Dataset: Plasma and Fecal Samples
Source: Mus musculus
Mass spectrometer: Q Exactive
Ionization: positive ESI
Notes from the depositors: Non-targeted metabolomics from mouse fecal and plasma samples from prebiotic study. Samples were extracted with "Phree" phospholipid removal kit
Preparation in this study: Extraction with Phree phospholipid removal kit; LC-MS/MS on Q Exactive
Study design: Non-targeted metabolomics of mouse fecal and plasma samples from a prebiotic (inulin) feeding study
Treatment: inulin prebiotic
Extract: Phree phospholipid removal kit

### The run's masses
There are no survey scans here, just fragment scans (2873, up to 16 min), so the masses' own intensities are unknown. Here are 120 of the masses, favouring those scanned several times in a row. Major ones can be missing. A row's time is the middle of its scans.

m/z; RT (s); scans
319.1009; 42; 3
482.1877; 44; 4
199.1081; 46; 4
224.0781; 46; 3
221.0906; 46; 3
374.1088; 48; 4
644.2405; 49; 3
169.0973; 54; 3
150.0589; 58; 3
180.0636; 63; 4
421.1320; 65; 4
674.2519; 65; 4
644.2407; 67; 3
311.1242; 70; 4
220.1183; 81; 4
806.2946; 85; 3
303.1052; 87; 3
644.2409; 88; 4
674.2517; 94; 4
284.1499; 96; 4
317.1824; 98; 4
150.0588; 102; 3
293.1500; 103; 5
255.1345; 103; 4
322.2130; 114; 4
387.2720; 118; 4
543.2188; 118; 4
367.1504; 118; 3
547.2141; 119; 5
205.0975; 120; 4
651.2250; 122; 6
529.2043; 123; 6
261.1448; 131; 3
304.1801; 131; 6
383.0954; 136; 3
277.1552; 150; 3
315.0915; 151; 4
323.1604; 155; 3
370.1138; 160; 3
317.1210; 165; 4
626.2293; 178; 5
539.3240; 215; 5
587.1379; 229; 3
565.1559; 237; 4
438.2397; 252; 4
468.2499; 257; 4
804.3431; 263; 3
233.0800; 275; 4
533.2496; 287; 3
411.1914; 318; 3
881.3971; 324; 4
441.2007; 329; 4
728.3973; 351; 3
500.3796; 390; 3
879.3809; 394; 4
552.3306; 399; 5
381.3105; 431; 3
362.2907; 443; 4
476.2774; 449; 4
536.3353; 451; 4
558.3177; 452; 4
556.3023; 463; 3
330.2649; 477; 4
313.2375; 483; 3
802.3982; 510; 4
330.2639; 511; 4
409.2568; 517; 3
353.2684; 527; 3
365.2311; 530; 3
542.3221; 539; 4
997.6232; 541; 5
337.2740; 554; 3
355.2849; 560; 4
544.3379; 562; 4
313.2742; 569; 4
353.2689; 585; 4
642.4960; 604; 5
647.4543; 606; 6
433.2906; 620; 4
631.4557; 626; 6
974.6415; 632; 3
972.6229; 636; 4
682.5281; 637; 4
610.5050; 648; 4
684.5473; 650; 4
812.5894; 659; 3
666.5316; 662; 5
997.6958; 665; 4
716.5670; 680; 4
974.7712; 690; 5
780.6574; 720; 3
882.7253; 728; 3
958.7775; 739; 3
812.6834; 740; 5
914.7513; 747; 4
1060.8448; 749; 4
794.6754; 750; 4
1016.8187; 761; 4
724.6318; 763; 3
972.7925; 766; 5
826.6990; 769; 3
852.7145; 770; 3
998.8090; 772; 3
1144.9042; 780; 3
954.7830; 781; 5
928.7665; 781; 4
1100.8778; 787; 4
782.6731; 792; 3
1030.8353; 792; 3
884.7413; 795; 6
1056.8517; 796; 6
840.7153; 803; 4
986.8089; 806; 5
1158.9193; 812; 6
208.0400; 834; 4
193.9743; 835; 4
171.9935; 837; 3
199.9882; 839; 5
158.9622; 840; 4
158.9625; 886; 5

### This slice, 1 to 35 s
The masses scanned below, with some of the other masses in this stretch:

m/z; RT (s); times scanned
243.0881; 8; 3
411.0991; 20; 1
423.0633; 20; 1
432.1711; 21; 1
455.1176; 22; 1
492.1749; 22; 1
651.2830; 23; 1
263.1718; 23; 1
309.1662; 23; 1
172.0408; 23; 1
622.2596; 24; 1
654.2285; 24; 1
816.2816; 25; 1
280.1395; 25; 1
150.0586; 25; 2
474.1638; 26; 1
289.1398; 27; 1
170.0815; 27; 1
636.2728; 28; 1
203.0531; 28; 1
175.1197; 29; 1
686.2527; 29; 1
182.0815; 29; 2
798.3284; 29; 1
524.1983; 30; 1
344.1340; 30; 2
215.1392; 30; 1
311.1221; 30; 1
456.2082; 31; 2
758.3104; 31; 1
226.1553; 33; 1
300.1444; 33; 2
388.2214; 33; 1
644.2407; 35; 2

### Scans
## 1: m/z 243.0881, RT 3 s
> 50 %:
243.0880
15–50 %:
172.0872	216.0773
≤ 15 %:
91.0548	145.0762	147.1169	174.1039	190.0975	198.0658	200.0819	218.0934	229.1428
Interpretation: [M+H]+ of lumichrome (C12H10N4O2); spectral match. c12nc3cc(C)c(C)cc3nc1[nH]c(=O)[nH]c2=O. Compound class: Pteridines and derivatives.
Fragment ions:
- 172.0872 C10H10N3+ (C2HNO2 lost)
- 198.0658 C11H8N3O+ (CH3NO lost)
- 200.0819 C11H10N3O+ (HNCO lost)
- 216.0773 C11H10N3O2+ (HCN lost)
- 243.0880 C12H11N4O2+ precursor

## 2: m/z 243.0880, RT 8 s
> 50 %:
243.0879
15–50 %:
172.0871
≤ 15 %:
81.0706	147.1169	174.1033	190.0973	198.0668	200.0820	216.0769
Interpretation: Neutral formula C12H10N4O2 ([M+H]+); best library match lumichrome, SMILES Cc1cc2nc3[nH]c(=O)[nH]c(=O)c3nc2cc1C. Compound class: Organoheterocyclic compounds / Pteridines and derivatives.
Fragment ions:
- 172.0871 C10H10N3+ (C2HNO2 lost)
- 198.0668 C11H8N3O+ (CH3NO lost)
- 200.0820 C11H10N3O+ (HNCO lost)
- 216.0769 C11H10N3O2+ (HCN lost)
- 243.0879 C12H11N4O2+ precursor

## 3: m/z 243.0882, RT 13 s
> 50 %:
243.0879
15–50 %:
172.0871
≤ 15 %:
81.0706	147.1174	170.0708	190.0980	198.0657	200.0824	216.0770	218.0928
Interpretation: [M+H]+, C12H10N4O2, Cc1cc2nc3[nH]c(=O)[nH]c(=O)c3nc2cc1C, lumichrome [level 2]. Class: Organoheterocyclic compounds > Pteridines and derivatives.
Fragment ions:
- 172.0871 C10H10N3+ (C2HNO2 lost)
- 200.0824 C11H10N3O+ (HNCO lost)
- 216.0770 C11H10N3O2+ (HCN lost)
- 243.0879 C12H11N4O2+ precursor

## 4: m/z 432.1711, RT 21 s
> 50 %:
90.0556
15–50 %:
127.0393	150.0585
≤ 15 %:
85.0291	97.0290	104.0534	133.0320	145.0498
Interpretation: Small ions: 127.0393 C6H7O3+, 97.0290 C5H5O2+, 90.0556 C3H8NO2+, 85.0291 C4H5O2+. No formula scored well. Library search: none.

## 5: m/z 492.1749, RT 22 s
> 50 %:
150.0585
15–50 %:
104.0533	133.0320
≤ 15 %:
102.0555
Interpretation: Ion formula probably C17H34NO13S+. This ion alone may not settle the call.
Fragment ions:
- 102.0555 C4H8NO2+
- 104.0533 C4H10NS+
- 133.0320 C5H9O2S+
- 150.0585 C5H12NO2S+

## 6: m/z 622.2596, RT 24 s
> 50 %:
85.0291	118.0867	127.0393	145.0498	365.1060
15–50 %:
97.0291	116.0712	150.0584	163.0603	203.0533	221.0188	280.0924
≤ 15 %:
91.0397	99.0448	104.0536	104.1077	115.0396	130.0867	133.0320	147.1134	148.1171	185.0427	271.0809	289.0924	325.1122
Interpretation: Small ions: 147.1134 C6H15N2O2+, 130.0867 C6H12NO2+, 127.0393 C6H7O3+, 118.0867 C5H12NO2+, 116.0712 C5H10NO2+, 115.0396 C5H7O3+, 104.1077 C5H14NO+, 99.0448 C5H7O2+, 97.0291 C5H5O2+, 91.0397 C3H7O3+, 85.0291 C4H5O2+. No formula scored well. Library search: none.

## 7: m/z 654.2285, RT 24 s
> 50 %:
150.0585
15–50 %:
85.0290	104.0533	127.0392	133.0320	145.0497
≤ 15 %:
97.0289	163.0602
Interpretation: Small ions: 97.0289 C5H5O2+, 85.0290 C4H5O2+. No formula scored well. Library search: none.

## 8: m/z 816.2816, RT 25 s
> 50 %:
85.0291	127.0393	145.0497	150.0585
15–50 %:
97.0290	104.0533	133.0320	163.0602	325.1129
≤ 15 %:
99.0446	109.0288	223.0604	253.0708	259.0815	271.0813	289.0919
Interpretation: Small ions: 127.0393 C6H7O3+, 109.0288 C6H5O2+, 97.0290 C5H5O2+, 85.0291 C4H5O2+. No formula scored well. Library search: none.

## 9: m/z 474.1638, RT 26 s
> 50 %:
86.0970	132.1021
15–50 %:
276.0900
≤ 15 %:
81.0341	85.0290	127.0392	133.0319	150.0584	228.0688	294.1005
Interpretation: Likely formula C17H31NO12S ([M+H]+, ion C17H32NO12S+).
Chance of each structure for C17H31NO12S [M+H]+:
- CSCCC(NCC1(O)OC(CO)C(OC2OC(CO)C(O)C(O)C2O)C1O)C(=O)O 7%
- CSCCC(NCC1(O)OCC(O)C(OC2OC(CO)C(O)C(O)C2O)C1O)C(=O)O (in silico) 5%
- other 88%
Fragment ions:
- 81.0341 C5H5O+
- 85.0290 C4H5O2+
- 86.0970 C5H12N+
- 127.0392 C6H7O3+
- 132.1021 C6H14NO2+
- 133.0319 C5H9O2S+
- 150.0584 C5H12NO2S+
- 228.0688 C10H14NO3S+
- 276.0900 C11H18NO5S+
- 294.1005 C11H20NO6S+

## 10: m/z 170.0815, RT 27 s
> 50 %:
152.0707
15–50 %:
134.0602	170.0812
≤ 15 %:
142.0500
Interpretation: Likely pyridoxine, Cc1ncc(CO)c(CO)c1O (C8H11NO3, [M+H]+). Class: Pyridines and derivatives.
Chance of each structure for C8H11NO3 [M+H]+:
- pyridoxine, Cc1ncc(CO)c(CO)c1O 79%
- other 21%
Fragment ions:
- 134.0602 C8H8NO+ (2 H2O lost)
- 142.0500 C6H8NO3+ (C2H4 lost)
- 152.0707 C8H10NO2+ (H2O lost)
- 170.0812 C8H12NO3+ precursor

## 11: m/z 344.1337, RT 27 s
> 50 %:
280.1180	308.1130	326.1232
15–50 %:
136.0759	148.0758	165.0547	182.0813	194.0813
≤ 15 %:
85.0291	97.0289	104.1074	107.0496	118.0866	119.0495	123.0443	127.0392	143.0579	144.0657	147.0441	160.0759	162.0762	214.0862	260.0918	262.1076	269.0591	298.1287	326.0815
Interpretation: Likely formula C15H21NO8 ([M+H]+, ion C15H22NO8+). Class: Carboxylic acids and derivatives.
Chance of each structure for C15H21NO8 [M+H]+:
- N-(1-deoxy-fructopyranos-1-yl)-tyrosine betaine, O=C(O)C(Cc1ccc(O)cc1)NCC1(O)OCC(O)C(O)C1O 18%
- N-Fructosyl tyrosine, O=C(O)C(Cc1ccc(O)cc1)NCC1(O)OC(CO)C(O)C1O 17%
- O=C(O)C(Cc1ccc(O)cc1)NCC(=O)C(O)C(O)C(O)CO 3%
- other 62%
Fragment ions:
- 85.0291 C4H5O2+
- 97.0289 C5H5O2+
- 104.1074 C5H14NO+
- 107.0496 C7H7O+
- 118.0866 C5H12NO2+
- 119.0495 C8H7O+
- 123.0443 C7H7O2+
- 127.0392 C6H7O3+
- 136.0759 C8H10NO+
- 144.0657 C6H10NO3+
- 147.0441 C9H7O2+
- 148.0758 C9H10NO+
- 160.0759 C10H10NO+
- 162.0762 C6H12NO4+
- 165.0547 C9H9O3+
- 182.0813 C9H12NO3+
- 194.0813 C10H12NO3+
- 214.0862 C13H12NO2+
- 260.0918 C14H14NO4+
- 262.1076 C14H16NO4+
- 280.1180 C14H18NO5+ (CH2O2 + H2O lost)
- 298.1287 C14H20NO6+ (CH2O2 lost)
- 308.1130 C15H18NO6+ (2 H2O lost)
- 326.1232 C15H20NO7+ (H2O lost)

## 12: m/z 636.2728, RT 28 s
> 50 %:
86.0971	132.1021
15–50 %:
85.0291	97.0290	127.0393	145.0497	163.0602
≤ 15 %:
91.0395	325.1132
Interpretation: Small ions: 127.0393 C6H7O3+, 97.0290 C5H5O2+, 91.0395 C3H7O3+, 86.0971 C5H12N+, 85.0291 C4H5O2+. Commonly read as 86.0971 (leucine or isoleucine immonium), though other structures fit. No formula scored well. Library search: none.

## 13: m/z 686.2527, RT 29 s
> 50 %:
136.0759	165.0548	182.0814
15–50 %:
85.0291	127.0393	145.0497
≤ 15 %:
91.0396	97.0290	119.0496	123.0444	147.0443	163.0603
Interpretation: Ranked ion formulas (unconfirmed): C27H44NO19+ 0.70. If C27H44NO19+: fragment formulas: 182.0814 C9H12NO3+, 165.0548 C9H9O3+, 163.0603 C6H11O5+, 147.0443 C9H7O2+, 145.0497 C6H9O4+, 127.0393 C6H7O3+, 123.0444 C7H7O2+, 119.0496 C8H7O+, 97.0290 C5H5O2+, 91.0396 C3H7O3+, 85.0291 C4H5O2+. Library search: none.

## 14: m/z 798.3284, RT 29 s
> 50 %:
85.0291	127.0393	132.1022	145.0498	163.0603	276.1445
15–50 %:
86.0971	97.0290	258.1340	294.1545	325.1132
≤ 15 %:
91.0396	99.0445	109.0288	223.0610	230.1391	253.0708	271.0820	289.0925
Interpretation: Ion formula probably C30H56NO23+.
Fragment ions:
- 85.0291 C4H5O2+
- 86.0971 C5H12N+
- 91.0396 C3H7O3+
- 97.0290 C5H5O2+
- 99.0445 C5H7O2+
- 109.0288 C6H5O2+
- 127.0393 C6H7O3+
- 132.1022 C6H14NO2+
- 145.0498 C6H9O4+
- 163.0603 C6H11O5+
- 223.0610 C11H11O5+
- 230.1391 C11H20NO4+
- 253.0708 C12H13O6+
- 258.1340 C12H20NO5+
- 271.0820 C12H15O7+
- 276.1445 C12H22NO6+
- 289.0925 C12H17O8+
- 294.1545 C12H24NO7+
- 325.1132 C12H21O10+

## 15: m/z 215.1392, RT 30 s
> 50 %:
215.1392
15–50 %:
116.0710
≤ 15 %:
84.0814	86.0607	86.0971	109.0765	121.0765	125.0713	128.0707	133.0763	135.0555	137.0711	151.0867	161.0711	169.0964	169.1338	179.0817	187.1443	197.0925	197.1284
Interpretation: Likely formula C10H18N2O3 ([M+H]+, ion C10H19N2O3+). Class: Carboxylic acids and derivatives.
Chance of each structure for C10H18N2O3 [M+H]+:
- H-Pro-Val-OH, CC(C)C(NC(=O)C1CCCN1)C(=O)O 18%
- Valylproline, CC(C)C(N)C(=O)N1CCCC1C(=O)O 4%
- other 78%
Fragment ions:
- 84.0814 C5H10N+
- 86.0607 C4H8NO+
- 86.0971 C5H12N+
- 109.0765 C6H9N2+
- 116.0710 C5H10NO2+ (C5H9NO lost)
- 121.0765 C7H9N2+
- 125.0713 C6H9N2O+ (C4H10O2 lost)
- 128.0707 C6H10NO2+ (C4H9NO lost)
- 133.0763 C8H9N2+
- 135.0555 C7H7N2O+
- 137.0711 C7H9N2O+
- 151.0867 C8H11N2O+
- 169.1338 C9H17N2O+ (CH2O2 lost)
- 187.1443 C9H19N2O2+ (CO lost)
- 197.1284 C10H17N2O2+ (H2O lost)
- 215.1392 C10H19N2O3+ precursor

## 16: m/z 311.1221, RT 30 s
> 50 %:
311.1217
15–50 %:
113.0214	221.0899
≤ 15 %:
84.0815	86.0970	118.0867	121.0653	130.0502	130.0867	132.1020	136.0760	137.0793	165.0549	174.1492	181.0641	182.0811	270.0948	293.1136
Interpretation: Ion formula probably C12H20N2NaO6+.
Chance of each structure for C12H20N2O6 [M+Na]+:
- 4-[5-(2,3,4-trihydroxybutyl)pyrazin-2-yl]butane-1,2,3-triol, OCC(O)C(O)Cc1cnc(CC(O)C(O)CO)cn1 (in silico) 12%
- 4-[6-(2,3,4-trihydroxybutyl)pyrazin-2-yl]butane-1,2,3-triol, OCC(O)C(O)Cc1cncc(CC(O)C(O)CO)n1 4%
- other 84%
Fragment ions:
- 84.0815 C5H10N+
- 86.0970 C5H12N+
- 113.0214 C3H6NaO3+
- 118.0867 C5H12NO2+
- 121.0653 C8H9O+
- 130.0502 C5H8NO3+
- 130.0867 C6H12NO2+
- 132.1020 C6H14NO2+
- 136.0760 C8H10NO+
- 165.0549 C9H9O3+
- 174.1492 C9H20NO2+
- 182.0811 C9H12NO3+
- 221.0899 C9H14N2NaO3+ (C3H6O3 lost)
- 270.0948 C10H17NNaO6+ (C2H3N lost)
- 311.1217 C12H20N2NaO6+ precursor

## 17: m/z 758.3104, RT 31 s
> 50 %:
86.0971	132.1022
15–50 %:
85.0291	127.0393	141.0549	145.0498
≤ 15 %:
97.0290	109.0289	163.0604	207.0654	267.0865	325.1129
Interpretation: Small ions: 132.1022 C6H14NO2+, 127.0393 C6H7O3+, 109.0289 C6H5O2+, 97.0290 C5H5O2+, 86.0971 C5H12N+, 85.0291 C4H5O2+. Commonly read as 86.0971 (leucine or isoleucine immonium), though other structures fit. Ranked ion formulas (unconfirmed): C31H52NO20+ 0.46. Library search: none.

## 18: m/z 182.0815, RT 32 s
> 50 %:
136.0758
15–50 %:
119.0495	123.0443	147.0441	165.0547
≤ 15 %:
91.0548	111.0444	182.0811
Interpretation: Putatively Tyrosine (C9H11NO3, [M+H]+): O=C(O)C(N)Cc1ccc(O)cc1. Class: Organic acids and derivatives / Carboxylic acids and derivatives.
Fragment ions:
- 91.0548 C7H7+ (C2H5NO3 lost)
- 119.0495 C8H7O+ (CH5NO2 lost)
- 123.0443 C7H7O2+ (C2H5NO lost)
- 136.0758 C8H10NO+ (CH2O2 lost)
- 147.0441 C9H7O2+ (H2O + NH3 lost)
- 165.0547 C9H9O3+ (NH3 lost)
- 182.0811 C9H12NO3+ precursor

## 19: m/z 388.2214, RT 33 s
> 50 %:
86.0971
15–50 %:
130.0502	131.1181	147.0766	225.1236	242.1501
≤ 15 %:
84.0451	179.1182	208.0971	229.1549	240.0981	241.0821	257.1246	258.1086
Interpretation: [M+H]+ of C16H29N5O6; a weak lead is Leu-Gln-Gln, CC(C)CC(N)C(=O)NC(CCC(N)=O)C(=O)NC(CCC(N)=O)C(=O)O or something close to it. Class: Polypeptides.
Chance of each structure for C16H29N5O6 [M+H]+:
- Leu-Gln-Gln, CC(C)CC(N)C(=O)NC(CCC(N)=O)C(=O)NC(CCC(N)=O)C(=O)O 18%
- other 82%
Fragment ions:
- 84.0451 C4H6NO+
- 86.0971 C5H12N+
- 130.0502 C5H8NO3+
- 131.1181 C6H15N2O+
- 147.0766 C5H11N2O3+
- 179.1182 C10H15N2O+
- 208.0971 C11H14NO3+
- 225.1236 C11H17N2O3+
- 229.1549 C11H21N2O3+
- 240.0981 C10H14N3O4+
- 241.0821 C10H13N2O5+
- 242.1501 C11H20N3O3+
- 257.1246 C10H17N4O4+
- 258.1086 C10H16N3O5+

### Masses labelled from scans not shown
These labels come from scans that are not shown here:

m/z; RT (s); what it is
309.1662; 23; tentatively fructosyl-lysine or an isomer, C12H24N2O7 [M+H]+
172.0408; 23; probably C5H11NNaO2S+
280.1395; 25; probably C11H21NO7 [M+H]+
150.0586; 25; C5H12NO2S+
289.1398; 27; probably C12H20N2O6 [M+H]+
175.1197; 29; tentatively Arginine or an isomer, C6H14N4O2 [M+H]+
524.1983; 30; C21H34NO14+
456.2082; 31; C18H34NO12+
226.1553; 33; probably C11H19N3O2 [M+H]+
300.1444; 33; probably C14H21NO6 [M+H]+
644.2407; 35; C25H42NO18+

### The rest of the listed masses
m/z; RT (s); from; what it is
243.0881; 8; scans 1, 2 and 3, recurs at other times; putatively lumichrome, C12H10N4O2 [M+H]+ (perhaps background, or a peak's tail)
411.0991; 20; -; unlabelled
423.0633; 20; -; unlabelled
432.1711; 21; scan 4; unlabelled
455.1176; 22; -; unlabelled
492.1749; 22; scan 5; tentatively C17H34NO13S+
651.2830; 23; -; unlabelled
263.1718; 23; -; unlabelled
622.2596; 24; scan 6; unlabelled
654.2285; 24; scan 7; unlabelled
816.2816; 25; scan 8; unlabelled
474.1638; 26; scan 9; probably C17H31NO12S [M+H]+
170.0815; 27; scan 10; likely pyridoxine, C8H11NO3 [M+H]+
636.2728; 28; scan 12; unlabelled
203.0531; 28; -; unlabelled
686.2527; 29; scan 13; unlabelled
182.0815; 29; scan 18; putatively Tyrosine, C9H11NO3 [M+H]+
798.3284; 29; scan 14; tentatively C30H56NO23+
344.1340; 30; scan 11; probably C15H21NO8 [M+H]+
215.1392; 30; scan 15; probably C10H18N2O3 [M+H]+
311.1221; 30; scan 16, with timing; probably [M+Na]+ of the molecule that gives 289.1398 (C12H20N2O6)
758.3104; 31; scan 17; unlabelled
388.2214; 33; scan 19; tentatively Leu-Gln-Gln or an isomer, C16H29N5O6 [M+H]+

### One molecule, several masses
- At 27 s, 2 masses probably come from one molecule, C12H20N2O6: 289.1398 [M+H]+ and 311.1221 [M+Na]+.